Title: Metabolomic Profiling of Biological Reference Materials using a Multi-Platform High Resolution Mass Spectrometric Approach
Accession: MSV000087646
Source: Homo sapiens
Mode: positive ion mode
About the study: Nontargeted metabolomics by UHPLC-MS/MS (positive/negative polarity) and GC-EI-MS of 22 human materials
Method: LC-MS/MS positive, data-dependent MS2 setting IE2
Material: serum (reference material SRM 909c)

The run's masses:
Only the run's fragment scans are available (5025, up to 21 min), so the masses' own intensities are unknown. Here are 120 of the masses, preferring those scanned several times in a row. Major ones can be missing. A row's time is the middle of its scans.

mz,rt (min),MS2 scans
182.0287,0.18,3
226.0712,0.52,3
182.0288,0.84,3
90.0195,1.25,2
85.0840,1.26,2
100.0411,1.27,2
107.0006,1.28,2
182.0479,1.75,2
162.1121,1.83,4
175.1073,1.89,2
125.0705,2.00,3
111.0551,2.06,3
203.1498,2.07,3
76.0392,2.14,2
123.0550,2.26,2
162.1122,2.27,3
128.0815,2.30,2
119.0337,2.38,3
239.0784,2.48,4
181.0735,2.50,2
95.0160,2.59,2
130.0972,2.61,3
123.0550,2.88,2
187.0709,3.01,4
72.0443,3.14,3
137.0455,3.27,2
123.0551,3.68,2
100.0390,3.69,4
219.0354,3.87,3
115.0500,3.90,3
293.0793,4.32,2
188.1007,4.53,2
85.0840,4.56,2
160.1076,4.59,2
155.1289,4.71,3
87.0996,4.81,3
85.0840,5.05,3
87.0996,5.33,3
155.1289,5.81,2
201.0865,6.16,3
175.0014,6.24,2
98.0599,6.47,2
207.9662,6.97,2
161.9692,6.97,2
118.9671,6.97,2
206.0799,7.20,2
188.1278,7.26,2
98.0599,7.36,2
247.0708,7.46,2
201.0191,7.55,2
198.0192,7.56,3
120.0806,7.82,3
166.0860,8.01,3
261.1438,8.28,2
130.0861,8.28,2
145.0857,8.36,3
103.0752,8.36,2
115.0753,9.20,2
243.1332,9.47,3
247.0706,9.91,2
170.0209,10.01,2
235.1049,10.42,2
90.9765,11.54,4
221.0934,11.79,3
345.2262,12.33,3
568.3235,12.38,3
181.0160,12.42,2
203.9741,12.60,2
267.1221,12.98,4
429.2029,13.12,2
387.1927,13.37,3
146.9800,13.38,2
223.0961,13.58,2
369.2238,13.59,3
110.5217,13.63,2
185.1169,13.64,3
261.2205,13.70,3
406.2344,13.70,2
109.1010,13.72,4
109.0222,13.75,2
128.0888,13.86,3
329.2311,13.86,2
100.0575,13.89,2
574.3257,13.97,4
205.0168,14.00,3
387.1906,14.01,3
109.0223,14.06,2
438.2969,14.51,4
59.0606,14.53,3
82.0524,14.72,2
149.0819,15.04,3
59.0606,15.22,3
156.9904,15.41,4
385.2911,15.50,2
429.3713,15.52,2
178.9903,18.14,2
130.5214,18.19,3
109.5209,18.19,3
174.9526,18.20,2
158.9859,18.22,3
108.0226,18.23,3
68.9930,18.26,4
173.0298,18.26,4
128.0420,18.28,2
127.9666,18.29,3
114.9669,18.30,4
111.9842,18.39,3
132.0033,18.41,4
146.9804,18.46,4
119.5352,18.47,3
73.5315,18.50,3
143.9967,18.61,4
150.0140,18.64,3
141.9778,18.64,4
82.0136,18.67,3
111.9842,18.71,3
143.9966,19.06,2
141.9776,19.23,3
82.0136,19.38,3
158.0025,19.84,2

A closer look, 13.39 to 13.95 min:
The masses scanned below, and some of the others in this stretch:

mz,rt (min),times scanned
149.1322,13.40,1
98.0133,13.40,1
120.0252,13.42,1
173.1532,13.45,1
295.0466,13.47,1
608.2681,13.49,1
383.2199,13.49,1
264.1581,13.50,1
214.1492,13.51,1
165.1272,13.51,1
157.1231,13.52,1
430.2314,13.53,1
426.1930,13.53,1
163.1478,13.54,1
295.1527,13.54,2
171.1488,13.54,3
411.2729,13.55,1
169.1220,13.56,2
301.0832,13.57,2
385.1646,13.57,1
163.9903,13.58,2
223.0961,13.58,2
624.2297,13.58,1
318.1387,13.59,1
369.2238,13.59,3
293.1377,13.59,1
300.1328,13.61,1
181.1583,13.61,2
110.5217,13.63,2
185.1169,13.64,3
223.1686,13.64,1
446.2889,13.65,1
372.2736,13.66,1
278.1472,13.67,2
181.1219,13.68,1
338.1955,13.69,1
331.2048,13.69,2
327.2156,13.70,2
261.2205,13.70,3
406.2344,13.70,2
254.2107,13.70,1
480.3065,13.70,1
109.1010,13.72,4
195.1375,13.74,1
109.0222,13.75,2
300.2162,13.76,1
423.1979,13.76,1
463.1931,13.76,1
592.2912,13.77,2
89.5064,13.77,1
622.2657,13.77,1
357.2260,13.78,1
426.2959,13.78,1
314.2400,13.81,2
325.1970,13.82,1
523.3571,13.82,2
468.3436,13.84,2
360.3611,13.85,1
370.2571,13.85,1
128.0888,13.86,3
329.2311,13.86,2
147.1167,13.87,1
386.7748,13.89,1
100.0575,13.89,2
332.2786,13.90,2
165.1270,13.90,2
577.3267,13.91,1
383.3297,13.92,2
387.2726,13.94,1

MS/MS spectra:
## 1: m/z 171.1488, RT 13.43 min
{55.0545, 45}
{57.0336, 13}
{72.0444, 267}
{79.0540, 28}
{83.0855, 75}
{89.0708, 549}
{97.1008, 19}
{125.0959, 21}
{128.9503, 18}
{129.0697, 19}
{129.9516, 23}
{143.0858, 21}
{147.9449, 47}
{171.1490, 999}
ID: Likely formula C9H18N2O ([M+H]+, ion C9H19N2O+).
Peak formulas, by exact mass: 55.0545: C4H7+ | 72.0444: C3H6NO+ | 79.0540: C6H7+ | 83.0855: C6H11+ | 89.0708: C3H9N2O+ | 171.1490: precursor
Ranked candidates for C9H18N2O [M+H]+: 3-Cyclohexyl-1,1-dimethylurea, CN(C)C(=O)NC1CCCCC1 (0.37) | none of these (0.63)

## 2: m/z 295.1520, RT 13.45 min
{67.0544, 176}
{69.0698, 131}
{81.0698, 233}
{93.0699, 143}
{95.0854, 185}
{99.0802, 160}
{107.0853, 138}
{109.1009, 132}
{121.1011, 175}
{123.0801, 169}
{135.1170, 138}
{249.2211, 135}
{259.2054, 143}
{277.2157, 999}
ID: Tentative composition C14H24NaO5+.
Peak formulas, by exact mass: 67.0544: C5H7+ | 69.0698: C5H9+ | 81.0698: C6H9+ | 93.0699: C7H9+ | 95.0854: C7H11+ | 99.0802: C6H11O+ | 107.0853: C8H11+ | 109.1009: C8H13+ | 121.1011: C9H13+ | 123.0801: C8H11O+ | 135.1170: C10H15+

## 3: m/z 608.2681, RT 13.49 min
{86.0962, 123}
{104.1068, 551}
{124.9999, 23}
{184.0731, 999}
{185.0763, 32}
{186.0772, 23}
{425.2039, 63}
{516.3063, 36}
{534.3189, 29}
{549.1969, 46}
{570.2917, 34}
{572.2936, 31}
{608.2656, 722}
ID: Small ions: 104.1068 C5H14NO+, 86.0962 C5H12N+. Formula: undetermined. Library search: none.

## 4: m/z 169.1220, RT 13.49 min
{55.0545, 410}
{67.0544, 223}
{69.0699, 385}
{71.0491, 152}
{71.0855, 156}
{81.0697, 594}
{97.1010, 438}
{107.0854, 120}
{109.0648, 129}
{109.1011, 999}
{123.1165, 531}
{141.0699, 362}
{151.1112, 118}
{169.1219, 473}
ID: The ion is C10H17O2+.
Peak formulas, by exact mass: 55.0545: C4H7+ | 67.0544: C5H7+ | 69.0699: C5H9+ | 71.0491: C4H7O+ | 71.0855: C5H11+ | 81.0697: C6H9+ | 97.1010: C7H13+ | 107.0854: C8H11+ | 109.0648: C7H9O+ | 109.1011: C8H13+ | 123.1165: C9H15+ | 151.1112: C10H15O+ | 169.1219: precursor

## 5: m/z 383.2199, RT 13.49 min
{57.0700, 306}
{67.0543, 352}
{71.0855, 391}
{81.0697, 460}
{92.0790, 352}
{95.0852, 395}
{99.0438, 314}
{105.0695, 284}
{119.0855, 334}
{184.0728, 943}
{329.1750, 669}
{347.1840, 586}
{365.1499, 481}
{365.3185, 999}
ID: Small ions: 119.0855 C9H11+, 105.0695 C8H9+, 99.0438 C5H7O2+, 95.0852 C7H11+, 81.0697 C6H9+, 71.0855 C5H11+, 67.0543 C5H7+, 57.0700 C4H9+. Formula: undetermined. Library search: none.

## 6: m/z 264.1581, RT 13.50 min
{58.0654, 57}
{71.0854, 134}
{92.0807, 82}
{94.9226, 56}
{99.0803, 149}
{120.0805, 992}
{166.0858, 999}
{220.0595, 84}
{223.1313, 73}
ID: Likely formula C15H21NO3 ([M+H]+, ion C15H22NO3+). Class: Carboxylic acids and derivatives.
Peak formulas, by exact mass: 58.0654: C3H8N+ | 71.0854: C5H11+ | 99.0803: C6H11O+ | 120.0805: C8H10N+ | 166.0858: C9H12NO2+
Ranked candidates for C15H21NO3 [M+H]+: Phe-C6:0, CCCCCC(=O)NC(Cc1ccccc1)C(=O)O (0.10) | 2-(4-methylpentanoylamino)-3-phenylpropanoic acid, CC(C)CCC(=O)NC(Cc1ccccc1)C(=O)O (0.07) | none of these (0.83)

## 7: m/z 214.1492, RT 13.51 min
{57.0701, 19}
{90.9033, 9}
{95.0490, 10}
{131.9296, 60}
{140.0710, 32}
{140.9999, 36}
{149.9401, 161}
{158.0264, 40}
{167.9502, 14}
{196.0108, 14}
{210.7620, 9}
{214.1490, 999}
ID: Formula: undetermined. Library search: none.

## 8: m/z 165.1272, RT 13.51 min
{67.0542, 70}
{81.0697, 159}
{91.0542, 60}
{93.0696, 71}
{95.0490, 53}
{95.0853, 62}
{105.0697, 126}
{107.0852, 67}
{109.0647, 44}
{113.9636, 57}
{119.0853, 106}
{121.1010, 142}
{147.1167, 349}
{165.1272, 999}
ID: The ion is C11H17O+. Class: Organooxygen compounds.
Peak formulas, by exact mass: 67.0542: C5H7+ | 81.0697: C6H9+ | 91.0542: C7H7+ | 93.0696: C7H9+ | 95.0490: C6H7O+ | 95.0853: C7H11+ | 105.0697: C8H9+ | 107.0852: C8H11+ | 109.0647: C7H9O+ | 119.0853: C9H11+ | 121.1010: C9H13+ | 147.1167: C11H15+ | 165.1272: precursor

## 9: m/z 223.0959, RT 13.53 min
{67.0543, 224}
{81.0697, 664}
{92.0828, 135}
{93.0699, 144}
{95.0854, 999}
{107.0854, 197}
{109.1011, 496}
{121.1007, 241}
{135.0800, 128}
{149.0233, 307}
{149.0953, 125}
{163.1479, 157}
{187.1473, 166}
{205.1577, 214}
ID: Likely formula C12H14O4 ([M+H]+, ion C12H15O4+). Class: Benzene and substituted derivatives.
Peak formulas, by exact mass: 67.0543: C5H7+ | 81.0697: C6H9+ | 93.0699: C7H9+ | 95.0854: C7H11+ | 107.0854: C8H11+ | 109.1011: C8H13+ | 121.1007: C9H13+ | 135.0800: C9H11O+ | 149.0233: C8H5O3+ | 149.0953: C10H13O+

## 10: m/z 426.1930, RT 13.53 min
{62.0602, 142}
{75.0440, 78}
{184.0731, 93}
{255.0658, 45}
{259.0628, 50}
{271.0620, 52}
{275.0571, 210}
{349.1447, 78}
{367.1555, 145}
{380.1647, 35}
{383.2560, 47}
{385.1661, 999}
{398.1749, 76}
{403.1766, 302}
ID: Small ions: 75.0440 C3H7O2+, 62.0602 C2H8NO+. Formula: undetermined. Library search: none.

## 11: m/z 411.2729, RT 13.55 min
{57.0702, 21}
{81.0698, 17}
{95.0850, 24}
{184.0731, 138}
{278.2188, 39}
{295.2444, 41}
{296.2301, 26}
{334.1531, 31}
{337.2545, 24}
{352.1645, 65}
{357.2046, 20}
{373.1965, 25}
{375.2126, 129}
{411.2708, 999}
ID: Small ions: 95.0850 C7H11+, 81.0698 C6H9+, 57.0702 C4H9+. Formula: undetermined. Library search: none.

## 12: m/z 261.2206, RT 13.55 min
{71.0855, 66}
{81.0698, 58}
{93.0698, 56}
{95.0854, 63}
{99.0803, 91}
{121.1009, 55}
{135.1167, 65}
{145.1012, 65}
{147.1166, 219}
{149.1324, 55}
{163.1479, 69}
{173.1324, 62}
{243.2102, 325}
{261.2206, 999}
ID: The ion is C18H29O+. Class: Fatty Acyls.
Peak formulas, by exact mass: 71.0855: C5H11+ | 81.0698: C6H9+ | 93.0698: C7H9+ | 95.0854: C7H11+ | 99.0803: C6H11O+ | 121.1009: C9H13+ | 135.1167: C10H15+ | 145.1012: C11H13+ | 147.1166: C11H15+ | 149.1324: C11H17+ | 163.1479: C12H19+ | 173.1324: C13H17+ | 243.2102: C18H27+ | 261.2206: precursor

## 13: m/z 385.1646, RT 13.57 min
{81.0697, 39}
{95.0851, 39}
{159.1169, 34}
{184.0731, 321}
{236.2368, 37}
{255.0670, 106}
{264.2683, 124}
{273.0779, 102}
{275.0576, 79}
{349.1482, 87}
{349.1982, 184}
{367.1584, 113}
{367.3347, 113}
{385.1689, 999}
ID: Small ions: 159.1169 C12H15+, 95.0851 C7H11+, 81.0697 C6H9+. Formula: undetermined. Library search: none.

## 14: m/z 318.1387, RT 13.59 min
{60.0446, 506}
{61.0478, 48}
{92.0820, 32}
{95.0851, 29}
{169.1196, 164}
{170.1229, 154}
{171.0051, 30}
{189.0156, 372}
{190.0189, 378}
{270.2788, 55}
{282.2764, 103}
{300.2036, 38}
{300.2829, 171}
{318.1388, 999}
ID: Tentative composition C16H22NaO5+. The selected precursor is its M+1 isotope peak.

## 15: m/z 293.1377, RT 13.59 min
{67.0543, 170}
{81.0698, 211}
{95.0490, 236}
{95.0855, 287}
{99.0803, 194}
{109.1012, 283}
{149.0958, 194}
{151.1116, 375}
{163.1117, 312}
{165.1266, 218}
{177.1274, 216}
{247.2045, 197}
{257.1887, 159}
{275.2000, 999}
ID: Tentative composition C16H21O5+.
Peak formulas, by exact mass: 67.0543: C5H7+ | 81.0698: C6H9+ | 95.0490: C6H7O+ | 95.0855: C7H11+ | 99.0803: C6H11O+ | 109.1012: C8H13+ | 149.0958: C10H13O+ | 151.1116: C10H15O+ | 163.1117: C11H15O+ | 165.1266: C11H17O+ | 177.1274: C12H17O+

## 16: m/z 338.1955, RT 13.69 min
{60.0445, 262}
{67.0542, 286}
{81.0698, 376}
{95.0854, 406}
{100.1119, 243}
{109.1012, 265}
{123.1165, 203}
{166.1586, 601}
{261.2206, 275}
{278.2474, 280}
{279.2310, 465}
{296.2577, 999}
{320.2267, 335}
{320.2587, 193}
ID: Tentative composition C18H28NO5+.
Peak formulas, by exact mass: 67.0542: C5H7+ | 81.0698: C6H9+ | 95.0854: C7H11+ | 109.1012: C8H13+ | 123.1165: C9H15+ | 166.1586: C11H20N+

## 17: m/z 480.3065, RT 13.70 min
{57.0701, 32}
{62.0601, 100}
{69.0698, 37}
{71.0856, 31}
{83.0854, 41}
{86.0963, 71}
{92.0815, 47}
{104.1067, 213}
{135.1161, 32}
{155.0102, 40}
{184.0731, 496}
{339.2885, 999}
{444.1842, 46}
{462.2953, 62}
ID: The ion is C23H47NO7P+.
Peak formulas, by exact mass: 62.0601: C2H8NO+ | 83.0854: C6H11+ | 86.0963: C5H12N+ | 104.1067: C5H14NO+ | 184.0731: C5H15NO4P+ | 339.2885: C21H39O3+ | 462.2953: C23H45NO6P+

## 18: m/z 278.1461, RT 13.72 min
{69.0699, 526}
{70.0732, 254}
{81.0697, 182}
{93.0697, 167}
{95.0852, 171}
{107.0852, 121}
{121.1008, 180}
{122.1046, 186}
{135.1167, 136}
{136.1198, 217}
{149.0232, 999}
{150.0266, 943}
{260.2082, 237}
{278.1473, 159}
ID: The ion is C16H21O4+. The selected precursor is its M+1 isotope peak.

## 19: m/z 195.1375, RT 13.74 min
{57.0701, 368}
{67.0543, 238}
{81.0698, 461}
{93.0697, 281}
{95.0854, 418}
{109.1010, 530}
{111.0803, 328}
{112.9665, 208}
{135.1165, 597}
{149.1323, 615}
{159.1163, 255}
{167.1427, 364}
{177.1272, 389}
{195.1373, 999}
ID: The ion is C12H19O2+. A better scan would help confirm this.
Peak formulas, by exact mass: 57.0701: C4H9+ | 67.0543: C5H7+ | 81.0698: C6H9+ | 93.0697: C7H9+ | 95.0854: C7H11+ | 109.1010: C8H13+ | 111.0803: C7H11O+ | 135.1165: C10H15+ | 149.1323: C11H17+ | 159.1163: C12H15+ | 167.1427: C11H19O+ | 177.1272: C12H17O+ | 195.1373: precursor

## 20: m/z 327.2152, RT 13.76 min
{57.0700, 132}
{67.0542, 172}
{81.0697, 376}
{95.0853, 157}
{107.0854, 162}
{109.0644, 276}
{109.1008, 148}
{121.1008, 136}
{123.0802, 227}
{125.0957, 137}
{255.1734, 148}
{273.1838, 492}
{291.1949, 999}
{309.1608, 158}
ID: The ion is C18H31O5+.
Peak formulas, by exact mass: 57.0700: C4H9+ | 67.0542: C5H7+ | 81.0697: C6H9+ | 95.0853: C7H11+ | 107.0854: C8H11+ | 109.0644: C7H9O+ | 109.1008: C8H13+ | 121.1008: C9H13+ | 123.0802: C8H11O+ | 125.0957: C8H13O+ | 255.1734: C18H23O+ | 273.1838: C18H25O2+ | 291.1949: C18H27O3+

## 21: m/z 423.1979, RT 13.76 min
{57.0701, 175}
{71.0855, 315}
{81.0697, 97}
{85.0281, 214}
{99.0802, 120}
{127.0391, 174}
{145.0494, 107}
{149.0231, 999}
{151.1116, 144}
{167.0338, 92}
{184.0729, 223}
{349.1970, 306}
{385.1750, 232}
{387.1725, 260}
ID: Tentative composition C20H32NaO8+.
Peak formulas, by exact mass: 57.0701: C4H9+ | 71.0855: C5H11+ | 81.0697: C6H9+ | 85.0281: C4H5O2+ | 99.0802: C6H11O+ | 127.0391: C6H7O3+ | 145.0494: C6H9O4+ | 149.0231: C8H5O3+ | 151.1116: C10H15O+ | 167.0338: C8H7O4+ | 349.1970: C18H30NaO5+

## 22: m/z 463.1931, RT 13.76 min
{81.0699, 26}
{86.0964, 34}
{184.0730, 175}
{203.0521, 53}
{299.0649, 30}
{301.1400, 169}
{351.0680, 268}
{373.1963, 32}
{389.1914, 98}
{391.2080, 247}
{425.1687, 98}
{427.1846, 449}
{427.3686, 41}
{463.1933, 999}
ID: Losses from the precursor: C6H10O5 to 301.1400. Small ions: 86.0964 C5H12N+, 81.0699 C6H9+. Formula: undetermined. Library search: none.

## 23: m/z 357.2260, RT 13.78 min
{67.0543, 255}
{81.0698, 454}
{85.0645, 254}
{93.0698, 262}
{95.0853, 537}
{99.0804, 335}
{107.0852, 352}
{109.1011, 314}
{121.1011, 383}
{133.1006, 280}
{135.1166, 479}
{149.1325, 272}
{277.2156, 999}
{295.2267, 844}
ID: Tentative composition C19H33O6+.
Peak formulas, by exact mass: 67.0543: C5H7+ | 81.0698: C6H9+ | 85.0645: C5H9O+ | 93.0698: C7H9+ | 95.0853: C7H11+ | 99.0804: C6H11O+ | 107.0852: C8H11+ | 109.1011: C8H13+ | 121.1011: C9H13+ | 133.1006: C10H13+ | 135.1166: C10H15+ | 149.1325: C11H17+ | 277.2156: C18H29O2+ | 295.2267: C18H31O3+

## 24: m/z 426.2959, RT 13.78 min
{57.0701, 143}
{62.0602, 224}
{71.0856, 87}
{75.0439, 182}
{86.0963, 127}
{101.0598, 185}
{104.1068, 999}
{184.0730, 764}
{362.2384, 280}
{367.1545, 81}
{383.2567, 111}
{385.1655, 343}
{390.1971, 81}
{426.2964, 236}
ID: A weak lead: LPC O-12:0, C20H44NO6P, [M+H]+.
Peak formulas, by exact mass: 57.0701: C4H9+ | 62.0602: C2H8NO+ | 71.0856: C5H11+ | 75.0439: C3H7O2+ | 86.0963: C5H12N+ | 101.0598: C5H9O2+ | 104.1068: C5H14NO+ | 184.0730: C5H15NO4P+ | 383.2567: C18H40O6P+ | 426.2964: precursor

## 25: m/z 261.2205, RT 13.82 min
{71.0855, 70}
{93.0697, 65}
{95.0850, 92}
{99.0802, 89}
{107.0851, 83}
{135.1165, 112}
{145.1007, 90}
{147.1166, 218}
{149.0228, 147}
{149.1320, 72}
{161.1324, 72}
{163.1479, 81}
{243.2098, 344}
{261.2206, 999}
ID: The ion is C18H29O+.
Peak formulas, by exact mass: 71.0855: C5H11+ | 93.0697: C7H9+ | 95.0850: C7H11+ | 99.0802: C6H11O+ | 107.0851: C8H11+ | 135.1165: C10H15+ | 145.1007: C11H13+ | 147.1166: C11H15+ | 149.1320: C11H17+ | 161.1324: C12H17+ | 163.1479: C12H19+ | 243.2098: C18H27+ | 261.2206: precursor

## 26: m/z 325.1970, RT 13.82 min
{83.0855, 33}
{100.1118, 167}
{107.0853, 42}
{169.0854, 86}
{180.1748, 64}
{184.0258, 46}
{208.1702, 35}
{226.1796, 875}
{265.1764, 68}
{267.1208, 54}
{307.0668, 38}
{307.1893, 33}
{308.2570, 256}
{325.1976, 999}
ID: Small ions: 100.1118 C6H14N+. Formula: undetermined. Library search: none.

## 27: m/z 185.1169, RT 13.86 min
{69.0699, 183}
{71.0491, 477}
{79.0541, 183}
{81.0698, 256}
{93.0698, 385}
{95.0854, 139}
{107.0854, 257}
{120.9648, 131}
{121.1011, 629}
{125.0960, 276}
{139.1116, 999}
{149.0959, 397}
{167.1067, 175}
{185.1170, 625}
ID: The ion is C10H17O3+.
Peak formulas, by exact mass: 69.0699: C5H9+ | 71.0491: C4H7O+ | 79.0541: C6H7+ | 81.0698: C6H9+ | 93.0698: C7H9+ | 95.0854: C7H11+ | 107.0854: C8H11+ | 121.1011: C9H13+ | 125.0960: C8H13O+ | 139.1116: C9H15O+ | 149.0959: C10H13O+ | 167.1067: C10H15O2+ | 185.1170: precursor

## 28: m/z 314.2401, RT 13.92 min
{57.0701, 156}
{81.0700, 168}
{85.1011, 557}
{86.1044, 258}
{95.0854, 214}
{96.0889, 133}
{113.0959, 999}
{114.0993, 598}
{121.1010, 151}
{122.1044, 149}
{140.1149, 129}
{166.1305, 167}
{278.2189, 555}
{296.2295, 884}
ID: The ion is C18H33O4+. The selected precursor is its M+1 isotope peak.

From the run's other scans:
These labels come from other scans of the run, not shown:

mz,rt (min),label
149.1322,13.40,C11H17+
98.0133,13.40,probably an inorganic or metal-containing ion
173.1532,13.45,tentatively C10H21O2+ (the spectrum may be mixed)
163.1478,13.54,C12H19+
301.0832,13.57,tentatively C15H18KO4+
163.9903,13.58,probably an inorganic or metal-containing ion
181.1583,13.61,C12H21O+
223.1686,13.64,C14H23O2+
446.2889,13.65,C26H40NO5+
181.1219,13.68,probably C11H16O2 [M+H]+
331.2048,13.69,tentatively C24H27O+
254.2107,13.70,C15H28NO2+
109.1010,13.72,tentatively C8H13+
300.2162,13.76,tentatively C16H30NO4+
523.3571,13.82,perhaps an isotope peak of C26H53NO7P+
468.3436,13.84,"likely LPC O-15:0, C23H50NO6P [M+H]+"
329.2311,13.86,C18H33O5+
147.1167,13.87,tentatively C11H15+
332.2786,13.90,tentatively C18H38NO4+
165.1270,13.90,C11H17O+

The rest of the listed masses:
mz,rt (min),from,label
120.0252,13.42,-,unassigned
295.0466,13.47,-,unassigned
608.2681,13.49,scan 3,unassigned
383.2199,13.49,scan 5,unassigned
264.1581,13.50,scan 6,probably C15H21NO3 [M+H]+
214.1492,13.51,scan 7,unassigned
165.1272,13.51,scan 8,C11H17O+
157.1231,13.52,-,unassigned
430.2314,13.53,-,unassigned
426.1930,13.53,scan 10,unassigned
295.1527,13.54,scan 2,tentatively C14H24NaO5+
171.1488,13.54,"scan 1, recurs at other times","probably C9H18N2O [M+H]+ (perhaps background, or a peak's tail)"
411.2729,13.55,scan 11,unassigned
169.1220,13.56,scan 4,C10H17O2+
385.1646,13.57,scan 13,unassigned
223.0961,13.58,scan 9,probably C12H14O4 [M+H]+
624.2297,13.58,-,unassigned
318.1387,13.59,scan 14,perhaps an isotope peak of C16H22NaO5+
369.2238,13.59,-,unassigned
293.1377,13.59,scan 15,tentatively C16H21O5+
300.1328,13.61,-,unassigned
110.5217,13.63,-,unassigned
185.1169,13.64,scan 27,C10H17O3+
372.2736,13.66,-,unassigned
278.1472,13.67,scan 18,perhaps an isotope peak of C16H21O4+
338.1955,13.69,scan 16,tentatively C18H28NO5+
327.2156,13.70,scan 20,C18H31O5+
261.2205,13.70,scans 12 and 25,C18H29O+
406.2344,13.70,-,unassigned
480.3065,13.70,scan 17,C23H47NO7P+
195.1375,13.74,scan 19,probably C12H19O2+
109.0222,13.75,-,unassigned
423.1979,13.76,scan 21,tentatively C20H32NaO8+
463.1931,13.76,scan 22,unassigned
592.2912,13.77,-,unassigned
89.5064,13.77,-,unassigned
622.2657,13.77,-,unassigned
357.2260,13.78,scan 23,tentatively C19H33O6+
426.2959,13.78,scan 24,"tentatively LPC O-12:0, C20H44NO6P [M+H]+, often an added standard"
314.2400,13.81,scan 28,perhaps an isotope peak of C18H33O4+
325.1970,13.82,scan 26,unassigned
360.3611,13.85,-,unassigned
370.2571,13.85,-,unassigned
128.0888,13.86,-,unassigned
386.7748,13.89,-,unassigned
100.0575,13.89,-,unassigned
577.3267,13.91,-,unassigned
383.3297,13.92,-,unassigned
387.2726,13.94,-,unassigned